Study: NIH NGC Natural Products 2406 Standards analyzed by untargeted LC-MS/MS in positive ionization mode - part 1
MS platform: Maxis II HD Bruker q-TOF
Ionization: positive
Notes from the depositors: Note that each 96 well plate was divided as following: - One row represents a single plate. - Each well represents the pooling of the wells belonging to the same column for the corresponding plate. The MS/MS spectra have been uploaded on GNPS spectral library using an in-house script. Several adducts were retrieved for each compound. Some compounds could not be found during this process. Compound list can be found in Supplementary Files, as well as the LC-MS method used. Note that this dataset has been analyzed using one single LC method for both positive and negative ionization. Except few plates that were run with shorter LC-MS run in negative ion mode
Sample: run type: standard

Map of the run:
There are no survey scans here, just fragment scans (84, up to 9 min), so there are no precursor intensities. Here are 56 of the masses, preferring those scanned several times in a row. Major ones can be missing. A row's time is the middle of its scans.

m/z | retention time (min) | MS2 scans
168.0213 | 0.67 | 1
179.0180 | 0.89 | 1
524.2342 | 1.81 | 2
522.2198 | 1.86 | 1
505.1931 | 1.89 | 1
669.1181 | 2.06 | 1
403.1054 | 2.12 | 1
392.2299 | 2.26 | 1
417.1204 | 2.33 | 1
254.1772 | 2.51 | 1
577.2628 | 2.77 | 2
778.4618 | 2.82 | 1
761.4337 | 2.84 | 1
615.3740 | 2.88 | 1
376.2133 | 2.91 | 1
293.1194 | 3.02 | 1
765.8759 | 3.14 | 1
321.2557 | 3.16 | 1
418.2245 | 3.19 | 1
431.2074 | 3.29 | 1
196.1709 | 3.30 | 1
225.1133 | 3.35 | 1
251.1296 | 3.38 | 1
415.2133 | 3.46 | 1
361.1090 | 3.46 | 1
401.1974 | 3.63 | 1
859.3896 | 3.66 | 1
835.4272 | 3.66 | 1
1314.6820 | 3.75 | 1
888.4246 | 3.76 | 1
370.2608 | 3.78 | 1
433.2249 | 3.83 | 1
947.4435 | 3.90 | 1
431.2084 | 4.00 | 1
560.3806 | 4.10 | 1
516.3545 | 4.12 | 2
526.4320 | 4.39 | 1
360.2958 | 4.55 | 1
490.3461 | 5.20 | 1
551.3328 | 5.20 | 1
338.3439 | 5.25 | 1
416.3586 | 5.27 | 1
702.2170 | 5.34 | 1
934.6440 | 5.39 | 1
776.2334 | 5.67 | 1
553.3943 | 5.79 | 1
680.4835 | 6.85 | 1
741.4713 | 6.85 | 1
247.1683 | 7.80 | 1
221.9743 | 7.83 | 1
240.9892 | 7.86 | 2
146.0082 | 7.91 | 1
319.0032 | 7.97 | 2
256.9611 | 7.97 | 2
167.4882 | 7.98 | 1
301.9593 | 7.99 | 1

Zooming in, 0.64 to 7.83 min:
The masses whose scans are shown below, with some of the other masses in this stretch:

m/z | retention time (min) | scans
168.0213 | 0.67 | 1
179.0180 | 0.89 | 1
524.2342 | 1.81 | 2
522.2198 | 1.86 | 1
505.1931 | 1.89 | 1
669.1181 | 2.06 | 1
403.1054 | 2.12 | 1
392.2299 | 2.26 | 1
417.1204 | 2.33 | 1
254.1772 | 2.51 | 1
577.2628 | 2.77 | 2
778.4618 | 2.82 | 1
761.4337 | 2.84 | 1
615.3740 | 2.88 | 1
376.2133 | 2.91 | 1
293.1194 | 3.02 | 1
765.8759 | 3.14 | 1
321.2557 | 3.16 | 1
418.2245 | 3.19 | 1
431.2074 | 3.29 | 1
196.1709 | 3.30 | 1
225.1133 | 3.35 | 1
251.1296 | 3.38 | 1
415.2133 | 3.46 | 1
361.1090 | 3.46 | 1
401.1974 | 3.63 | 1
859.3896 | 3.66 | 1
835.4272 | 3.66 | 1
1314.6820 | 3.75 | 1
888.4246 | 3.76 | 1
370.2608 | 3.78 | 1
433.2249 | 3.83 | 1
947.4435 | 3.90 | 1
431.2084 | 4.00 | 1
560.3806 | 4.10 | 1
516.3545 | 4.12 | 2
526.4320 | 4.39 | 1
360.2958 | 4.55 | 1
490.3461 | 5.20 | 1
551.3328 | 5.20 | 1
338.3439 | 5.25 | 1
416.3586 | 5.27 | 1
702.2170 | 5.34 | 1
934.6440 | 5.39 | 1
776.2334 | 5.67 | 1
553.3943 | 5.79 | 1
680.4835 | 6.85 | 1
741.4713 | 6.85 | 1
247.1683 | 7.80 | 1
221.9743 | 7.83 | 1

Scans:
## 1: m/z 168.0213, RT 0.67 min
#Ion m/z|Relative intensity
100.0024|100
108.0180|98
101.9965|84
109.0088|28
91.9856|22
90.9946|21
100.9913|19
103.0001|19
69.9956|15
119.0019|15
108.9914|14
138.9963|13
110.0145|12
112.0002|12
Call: Probably not a sample metabolite as such: calcium adduct ion, CaC5H8N2O2+.

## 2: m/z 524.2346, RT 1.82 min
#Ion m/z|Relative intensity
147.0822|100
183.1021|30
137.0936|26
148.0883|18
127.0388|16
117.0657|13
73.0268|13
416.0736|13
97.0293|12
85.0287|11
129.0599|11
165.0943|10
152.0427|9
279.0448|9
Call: Tentative composition C22H38NO13+.
Peak formulas, by exact mass:
  73.0268 C3H5O2+
  85.0287 C4H5O2+
  97.0293 C5H5O2+
  127.0388 C6H7O3+
  147.0822 C10H11O+
  183.1021 C10H15O3+

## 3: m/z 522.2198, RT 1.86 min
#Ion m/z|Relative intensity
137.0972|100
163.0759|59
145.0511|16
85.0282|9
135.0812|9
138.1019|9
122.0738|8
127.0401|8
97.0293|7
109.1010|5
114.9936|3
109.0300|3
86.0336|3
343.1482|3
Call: Tentative composition C22H36NO13+.
Peak formulas, by exact mass:
  85.0282 C4H5O2+
  97.0293 C5H5O2+
  109.1010 C8H13+
  127.0401 C6H7O3+
  135.0812 C9H11O+
  137.0972 C9H13O+
  145.0511 C6H9O4+
  163.0759 C10H11O2+

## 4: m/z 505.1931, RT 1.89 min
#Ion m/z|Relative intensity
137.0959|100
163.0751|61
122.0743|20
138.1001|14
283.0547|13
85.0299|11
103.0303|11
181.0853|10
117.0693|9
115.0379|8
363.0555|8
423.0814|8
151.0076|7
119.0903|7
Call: Tentative composition C22H33O13+.
Peak formulas, by exact mass:
  85.0299 C4H5O2+
  115.0379 C5H7O3+
  117.0693 C9H9+
  137.0959 C9H13O+
  163.0751 C10H11O2+
  181.0853 C10H13O3+
  363.0555 C13H15O12+

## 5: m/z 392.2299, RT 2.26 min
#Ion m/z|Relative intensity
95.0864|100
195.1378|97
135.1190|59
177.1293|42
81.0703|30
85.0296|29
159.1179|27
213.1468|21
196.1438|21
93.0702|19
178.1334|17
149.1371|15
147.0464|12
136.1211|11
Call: Tentatively CCC=CCC1C(CC(=O)O)CCC1OC1OC(CO)C(O)C(O)C1O or a related isomer (C18H30O8, [M+NH4]+).
Peak formulas, by exact mass:
  81.0703 C6H9+
  85.0296 C4H5O2+
  93.0702 C7H9+
  95.0864 C7H11+
  159.1179 C12H15+
  177.1293 C12H17O+
  195.1378 C12H19O2+
  213.1468 C12H21O3+
Possible structures for C18H30O8 [M+NH4]+ (probability):
  CCC=CCC1C(CC(=O)O)CCC1OC1OC(CO)C(O)C(O)C1O 0.17
  CCC=CCC1CCC(OC2OC(CO)C(O)C(O)C2O)C1CC(=O)O 0.08
  CCC=CCC1CCCC(C(=O)O)C1OC1OC(CO)C(O)C(O)C1O 0.03
  something else 0.72

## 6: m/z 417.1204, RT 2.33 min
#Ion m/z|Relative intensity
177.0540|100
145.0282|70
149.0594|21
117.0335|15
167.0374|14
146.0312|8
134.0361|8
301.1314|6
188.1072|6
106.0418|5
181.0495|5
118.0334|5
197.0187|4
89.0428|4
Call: Tentative composition C21H21O9+.
Peak formulas, by exact mass:
  117.0335 C8H5O+
  145.0282 C9H5O2+
  149.0594 C9H9O2+
  177.0540 C10H9O3+
  181.0495 C9H9O4+

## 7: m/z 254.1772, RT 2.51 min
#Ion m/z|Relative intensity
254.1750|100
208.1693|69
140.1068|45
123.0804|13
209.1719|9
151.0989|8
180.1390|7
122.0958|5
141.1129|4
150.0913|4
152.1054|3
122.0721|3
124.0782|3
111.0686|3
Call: Tentative composition C14H24NO3+.
Peak formulas, by exact mass:
  122.0958 C8H12N+
  123.0804 C8H11O+
  140.1068 C8H14NO+
  150.0913 C9H12NO+
  152.1054 C9H14NO+
  180.1390 C11H18NO+ loss of C3H6O2
  208.1693 C13H22NO+ loss of CH2O2
  254.1750 C14H24NO3+ (precursor)

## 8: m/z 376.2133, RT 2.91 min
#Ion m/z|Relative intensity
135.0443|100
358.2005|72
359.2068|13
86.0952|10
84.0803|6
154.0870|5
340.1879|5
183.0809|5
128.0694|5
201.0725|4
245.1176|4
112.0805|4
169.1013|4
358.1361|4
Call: C21H30NO5+; most likely C21H29NO5 as [M+H]+. No structure assigned.
Peak formulas, by exact mass:
  84.0803 C5H10N+
  86.0952 C5H12N+
  128.0694 C6H10NO2+
  135.0443 C8H7O2+
  154.0870 C8H12NO2+
  183.0809 C13H11O+
  340.1879 C21H26NO3+ loss of 2 H2O
  358.2005 C21H28NO4+ loss of H2O
Possible structures for C21H29NO5 [M+H]+ (probability):
  O=C(C=CCCCCC(O)C(O)c1ccc2c(c1)OCO2)N1CCCCC1 0.35
  O=C(C=CC(O)C(O)CCCCc1ccc2c(c1)OCO2)N1CCCCC1 (in silico) 0.04
  something else 0.61

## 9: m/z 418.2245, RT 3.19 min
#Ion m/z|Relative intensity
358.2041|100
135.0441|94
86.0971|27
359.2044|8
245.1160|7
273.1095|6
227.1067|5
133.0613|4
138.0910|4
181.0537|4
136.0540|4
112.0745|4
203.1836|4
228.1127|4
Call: Tentative composition C23H32NO6+.
Peak formulas, by exact mass:
  86.0971 C5H12N+
  135.0441 C8H7O2+
  138.0910 C8H12NO+
  227.1067 C15H15O2+
  245.1160 C15H17O3+
  273.1095 C16H17O4+
  358.2041 C21H28NO4+ loss of C2H4O2

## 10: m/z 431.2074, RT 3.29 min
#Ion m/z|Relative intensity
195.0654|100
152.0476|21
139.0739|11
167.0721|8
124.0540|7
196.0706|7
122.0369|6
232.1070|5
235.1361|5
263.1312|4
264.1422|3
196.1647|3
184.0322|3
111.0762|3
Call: Tentative composition C24H31O7+.
Peak formulas, by exact mass:
  139.0739 C8H11O2+
  167.0721 C9H11O3+
  195.0654 C10H11O4+

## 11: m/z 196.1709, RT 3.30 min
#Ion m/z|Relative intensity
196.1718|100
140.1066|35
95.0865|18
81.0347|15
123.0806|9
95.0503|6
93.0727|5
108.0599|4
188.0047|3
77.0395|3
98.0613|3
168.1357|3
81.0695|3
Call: C12H22NO+; most likely C12H21NO as [M+H]+. No structure assigned.
Peak formulas, by exact mass:
  77.0395 C6H5+
  81.0347 C5H5O+
  81.0695 C6H9+
  95.0503 C6H7O+
  95.0865 C7H11+
  98.0613 C5H8NO+ loss of C7H14
  123.0806 C8H11O+ loss of C4H11N
  140.1066 C8H14NO+ loss of C4H8
  196.1718 C12H22NO+ (precursor)

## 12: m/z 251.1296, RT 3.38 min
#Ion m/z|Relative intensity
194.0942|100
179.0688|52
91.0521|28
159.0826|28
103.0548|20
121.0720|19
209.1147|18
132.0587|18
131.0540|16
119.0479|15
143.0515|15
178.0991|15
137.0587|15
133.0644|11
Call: Tentative composition C14H19O4+.
Peak formulas, by exact mass:
  103.0548 C8H7+
  119.0479 C8H7O+
  133.0644 C9H9O+
  137.0587 C8H9O2+
  179.0688 C10H11O3+ loss of C4H8O

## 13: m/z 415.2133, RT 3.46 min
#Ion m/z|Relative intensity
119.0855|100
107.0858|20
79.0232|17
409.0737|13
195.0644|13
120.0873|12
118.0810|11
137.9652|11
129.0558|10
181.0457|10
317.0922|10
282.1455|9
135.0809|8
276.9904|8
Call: Tentative composition C24H31O6+.
Peak formulas, by exact mass:
  107.0858 C8H11+
  119.0855 C9H11+
  129.0558 C6H9O3+
  135.0809 C9H11O+
  195.0644 C10H11O4+

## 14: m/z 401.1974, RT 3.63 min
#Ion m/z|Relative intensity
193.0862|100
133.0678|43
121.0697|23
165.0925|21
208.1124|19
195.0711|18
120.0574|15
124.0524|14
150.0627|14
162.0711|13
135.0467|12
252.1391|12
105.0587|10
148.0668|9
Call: The ion is C23H29O6+.

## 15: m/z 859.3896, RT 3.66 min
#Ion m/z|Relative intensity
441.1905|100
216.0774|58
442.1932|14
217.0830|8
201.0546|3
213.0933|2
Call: The ion is C46H60NaO14+.

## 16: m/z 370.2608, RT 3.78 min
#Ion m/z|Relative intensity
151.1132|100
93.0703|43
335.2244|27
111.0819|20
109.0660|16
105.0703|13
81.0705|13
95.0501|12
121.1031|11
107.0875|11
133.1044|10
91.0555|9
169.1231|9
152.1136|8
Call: C20H36NO5+; most likely C20H32O5 as [M+NH4]+. No structure assigned.
Peak formulas, by exact mass:
  81.0705 C6H9+
  91.0555 C7H7+
  93.0703 C7H9+
  95.0501 C6H7O+
  105.0703 C8H9+
  109.0660 C7H9O+
  111.0819 C7H11O+
  121.1031 C9H13+
  151.1132 C10H15O+
  169.1231 C10H17O2+
  335.2244 C20H31O4+ loss of H2O + NH3

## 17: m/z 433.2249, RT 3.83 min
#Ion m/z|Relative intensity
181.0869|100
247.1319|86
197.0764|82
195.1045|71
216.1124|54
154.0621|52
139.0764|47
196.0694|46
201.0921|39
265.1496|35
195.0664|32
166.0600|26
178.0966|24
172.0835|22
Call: Tentatively 3,4-dimethyl-2,5-bis(3,4,5-trimethoxyphenyl)oxolane, COc1cc(C2OC(c3cc(OC)c(OC)c(OC)c3)C(C)C2C)cc(OC)c1OC (C24H32O7, [M+H]+). Class: Furanoid lignans.
Peak formulas, by exact mass:
  139.0764 C8H11O2+
  181.0869 C10H13O3+
  195.0664 C10H11O4+
  201.0921 C13H13O2+
  247.1319 C15H19O3+
Possible structures for C24H32O7 [M+H]+ (probability):
  3,4-dimethyl-2,5-bis(3,4,5-trimethoxyphenyl)oxolane, COc1cc(C2OC(c3cc(OC)c(OC)c(OC)c3)C(C)C2C)cc(OC)c1OC 0.59
  COc1cc(OC)c(C2OC(C)C(c3cc(OC)c(OC)cc3OC)C2C)cc1OC 0.16
  something else 0.25

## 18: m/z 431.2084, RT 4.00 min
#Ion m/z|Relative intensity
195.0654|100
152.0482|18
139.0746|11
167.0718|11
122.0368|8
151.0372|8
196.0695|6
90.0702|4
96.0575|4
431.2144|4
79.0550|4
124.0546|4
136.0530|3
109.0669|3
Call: Tentative composition C24H31O7+.
Peak formulas, by exact mass:
  139.0746 C8H11O2+
  151.0372 C8H7O3+
  167.0718 C9H11O3+
  195.0654 C10H11O4+

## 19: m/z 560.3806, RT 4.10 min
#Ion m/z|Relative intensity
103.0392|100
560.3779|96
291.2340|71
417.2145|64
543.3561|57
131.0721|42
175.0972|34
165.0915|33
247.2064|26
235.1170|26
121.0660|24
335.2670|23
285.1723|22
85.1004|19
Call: The ion is C29H54NO9+. A better scan would help confirm this.
Peak formulas, by exact mass:
  85.1004 C6H13+
  103.0392 C4H7O3+
  121.0660 C8H9O+
  131.0721 C6H11O3+
  165.0915 C10H13O2+
  175.0972 C8H15O4+
  235.1170 C10H19O6+
  247.2064 C17H27O+
  291.2340 C19H31O2+
  417.2145 C20H33O9+
  543.3561 C29H51O9+ loss of NH3
  560.3779 C29H54NO9+ (precursor)

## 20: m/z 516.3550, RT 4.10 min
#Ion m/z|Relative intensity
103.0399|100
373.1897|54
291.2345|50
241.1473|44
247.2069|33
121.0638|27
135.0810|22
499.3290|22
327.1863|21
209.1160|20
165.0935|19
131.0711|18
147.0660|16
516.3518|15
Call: The ion is C27H50NO8+. A better scan would help confirm this.
Peak formulas, by exact mass:
  103.0399 C4H7O3+
  121.0638 C8H9O+
  131.0711 C6H11O3+
  135.0810 C9H11O+
  147.0660 C6H11O4+
  209.1160 C12H17O3+
  247.2069 C17H27O+
  291.2345 C19H31O2+
  373.1897 C18H29O8+
  499.3290 C27H47O8+ loss of NH3
  516.3518 C27H50NO8+ (precursor)

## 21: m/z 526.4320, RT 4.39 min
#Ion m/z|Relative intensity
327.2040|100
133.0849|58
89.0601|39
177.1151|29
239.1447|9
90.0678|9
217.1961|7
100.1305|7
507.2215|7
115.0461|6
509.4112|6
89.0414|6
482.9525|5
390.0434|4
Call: The ion is C27H60NO8+.
Peak formulas, by exact mass:
  217.1961 C16H25+
  327.2040 C14H31O8+

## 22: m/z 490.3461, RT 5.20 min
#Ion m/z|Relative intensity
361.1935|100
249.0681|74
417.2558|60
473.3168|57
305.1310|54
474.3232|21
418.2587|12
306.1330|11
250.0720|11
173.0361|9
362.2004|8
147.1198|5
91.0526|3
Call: Tentative composition C29H49NO3P+. Class: Benzene and substituted derivatives. A better scan would help confirm this.
Peak formulas, by exact mass:
  173.0361 C7H10O3P+
  305.1310 C17H22O3P+
  361.1935 C21H30O3P+
  417.2558 C25H38O3P+ loss of C4H11N
  473.3168 C29H46O3P+ loss of NH3
Possible structures for C29H45O3P [M+NH4]+ (probability):
  bis(2,4-ditert-butylphenyl) methyl phosphite, COP(Oc1ccc(C(C)(C)C)cc1C(C)(C)C)Oc1ccc(C(C)(C)C)cc1C(C)(C)C 0.25
  CC(C)(C)c1ccc(OP(C)(=O)Oc2ccc(C(C)(C)C)cc2C(C)(C)C)c(C(C)(C)C)c1 0.07
  something else 0.68

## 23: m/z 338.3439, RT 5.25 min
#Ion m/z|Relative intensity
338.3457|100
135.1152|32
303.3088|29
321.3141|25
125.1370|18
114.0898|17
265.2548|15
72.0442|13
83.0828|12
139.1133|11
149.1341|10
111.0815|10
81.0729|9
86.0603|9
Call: A weak lead: FA 22:1 amide, C22H43NO, [M+H]+.

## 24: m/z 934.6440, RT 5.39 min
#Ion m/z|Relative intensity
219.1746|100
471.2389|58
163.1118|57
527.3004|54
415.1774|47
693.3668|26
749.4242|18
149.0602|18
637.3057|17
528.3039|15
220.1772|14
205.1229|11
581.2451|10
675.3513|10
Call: [M+NH4]+ of C56H84O10, probably CC(C)(C)c1cc(CCC(=O)OCC(CO)(COC(=O)CCc2cc(C(C)(C)C)c(O)c(C(C)(C)C)c2)COC(=O)CCc2cc(C(C)(C)C)c(O)c(C(C)(C)C)c2)cc(C(C)(C)C)c1O.
Peak formulas, by exact mass:
  149.0602 C9H9O2+
  163.1118 C11H15O+
  205.1229 C13H17O2+
  219.1746 C15H23O+ (*Cc1cc(C(C)(C)C)c(O)c(C(C)(C)C)c1)
  415.1774 C23H27O7+
  471.2389 C27H35O7+
  527.3004 C31H43O7+
  581.2451 C32H37O10+
  637.3057 C36H45O10+
  693.3668 C40H53O10+
  749.4242 C44H61O10+
Possible structures for C56H84O10 [M+NH4]+ (probability):
  CC(C)(C)c1cc(CCC(=O)OCC(CO)(COC(=O)CCc2cc(C(C)(C)C)c(O)c(C(C)(C)C)c2)COC(=O)CCc2cc(C(C)(C)C)c(O)c(C(C)(C)C)c2)cc(C(C)(C)C)c1O 0.74
  something else 0.26

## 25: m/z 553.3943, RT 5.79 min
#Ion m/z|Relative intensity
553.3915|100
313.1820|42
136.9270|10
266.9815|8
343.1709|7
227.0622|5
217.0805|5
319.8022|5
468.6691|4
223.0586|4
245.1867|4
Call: Tentative composition C30H58NaO5S+. A better scan would help confirm this.

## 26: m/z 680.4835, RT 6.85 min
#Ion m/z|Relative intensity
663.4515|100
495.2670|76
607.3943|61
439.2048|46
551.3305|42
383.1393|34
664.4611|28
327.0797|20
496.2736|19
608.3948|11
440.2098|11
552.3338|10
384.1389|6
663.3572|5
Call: [M+NH4]+ of C42H63O4P, probably Tris(2,4-di-tert-butylphenyl)phosphate, CC(C)(C)c1ccc(OP(=O)(Oc2ccc(C(C)(C)C)cc2C(C)(C)C)Oc2ccc(C(C)(C)C)cc2C(C)(C)C)c(C(C)(C)C)c1. Class: Organic phosphoric acids and derivatives.
Peak formulas, by exact mass:
  383.1393 C22H24O4P+
  384.1389 C21H23NO4P+
  439.2048 C26H32O4P+
  495.2670 C30H40O4P+
  551.3305 C34H48O4P+
  607.3943 C38H56O4P+ loss of C4H11N
  663.4515 C42H64O4P+ loss of NH3
Possible structures for C42H63O4P [M+NH4]+ (probability):
  Tris(2,4-di-tert-butylphenyl)phosphate, CC(C)(C)c1ccc(OP(=O)(Oc2ccc(C(C)(C)C)cc2C(C)(C)C)Oc2ccc(C(C)(C)C)cc2C(C)(C)C)c(C(C)(C)C)c1 0.85
  something else 0.15

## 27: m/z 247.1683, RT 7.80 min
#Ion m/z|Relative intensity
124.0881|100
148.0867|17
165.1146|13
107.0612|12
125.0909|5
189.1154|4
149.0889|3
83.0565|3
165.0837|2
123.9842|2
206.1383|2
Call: Tentative composition C12H19N6+.
Peak formulas, by exact mass:
  107.0612 C6H7N2+
  124.0881 C6H10N3+
  148.0867 C8H10N3+ loss of C4H9N3
  165.1146 C8H13N4+ loss of C4H6N2
  189.1154 C10H13N4+ loss of C2H6N2

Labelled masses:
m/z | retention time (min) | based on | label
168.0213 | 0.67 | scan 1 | probably a calcium adduct ion
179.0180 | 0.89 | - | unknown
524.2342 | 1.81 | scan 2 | tentatively C22H38NO13+
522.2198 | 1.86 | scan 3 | tentatively C22H36NO13+
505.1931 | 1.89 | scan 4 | tentatively C22H33O13+
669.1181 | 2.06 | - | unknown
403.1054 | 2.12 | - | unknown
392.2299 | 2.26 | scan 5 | tentatively CCC=CCC1C(CC(=O)O)CCC1OC1OC(CO)C(O)C(O)C1O or an isomer, C18H30O8 [M+NH4]+
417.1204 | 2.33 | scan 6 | tentatively C21H21O9+
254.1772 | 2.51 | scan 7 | tentatively C14H24NO3+
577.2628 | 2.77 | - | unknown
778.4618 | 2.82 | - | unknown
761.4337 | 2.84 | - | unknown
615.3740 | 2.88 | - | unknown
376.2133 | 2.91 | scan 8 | probably C21H29NO5 [M+H]+
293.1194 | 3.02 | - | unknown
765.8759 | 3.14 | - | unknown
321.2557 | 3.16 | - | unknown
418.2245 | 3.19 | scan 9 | tentatively C23H32NO6+
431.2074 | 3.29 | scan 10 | tentatively C24H31O7+
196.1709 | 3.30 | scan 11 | probably C12H21NO [M+H]+
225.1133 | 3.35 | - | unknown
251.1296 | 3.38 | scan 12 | tentatively C14H19O4+
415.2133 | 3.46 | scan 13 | tentatively C24H31O6+
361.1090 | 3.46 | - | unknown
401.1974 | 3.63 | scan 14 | probably C23H29O6+
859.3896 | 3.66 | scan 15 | C46H60NaO14+
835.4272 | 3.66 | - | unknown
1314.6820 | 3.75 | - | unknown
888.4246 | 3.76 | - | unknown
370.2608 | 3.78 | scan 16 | probably C20H32O5 [M+NH4]+
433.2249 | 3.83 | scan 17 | tentatively 3,4-dimethyl-2,5-bis(3,4,5-trimethoxyphenyl)oxolane, C24H32O7 [M+H]+
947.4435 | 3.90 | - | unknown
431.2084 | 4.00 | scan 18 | tentatively C24H31O7+
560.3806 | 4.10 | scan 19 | probably C29H54NO9+
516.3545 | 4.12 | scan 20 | probably C27H50NO8+
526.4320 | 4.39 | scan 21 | C27H60NO8+
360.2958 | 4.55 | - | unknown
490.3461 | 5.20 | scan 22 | tentatively C29H49NO3P+
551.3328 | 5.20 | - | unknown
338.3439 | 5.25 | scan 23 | tentatively FA 22:1 amide, C22H43NO [M+H]+, usually a lab contaminant
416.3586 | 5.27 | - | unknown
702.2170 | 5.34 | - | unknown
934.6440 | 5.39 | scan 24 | likely CC(C)(C)c1cc(CCC(=O)OCC(CO)(COC(=O)CCc2cc(C(C)(C)C)c(O)c(C(C)(C)C)c2)COC(=O)CCc2cc(C(C)(C)C)c(O)c(C(C)(C)C)c2)cc(C(C)(C)C)c1O, C56H84O10 [M+NH4]+, usually a lab contaminant
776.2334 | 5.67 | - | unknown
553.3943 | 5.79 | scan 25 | tentatively C30H58NaO5S+
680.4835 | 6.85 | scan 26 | likely Tris(2,4-di-tert-butylphenyl)phosphate, C42H63O4P [M+NH4]+, usually a lab contaminant
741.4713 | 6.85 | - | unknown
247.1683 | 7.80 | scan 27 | tentatively C12H19N6+
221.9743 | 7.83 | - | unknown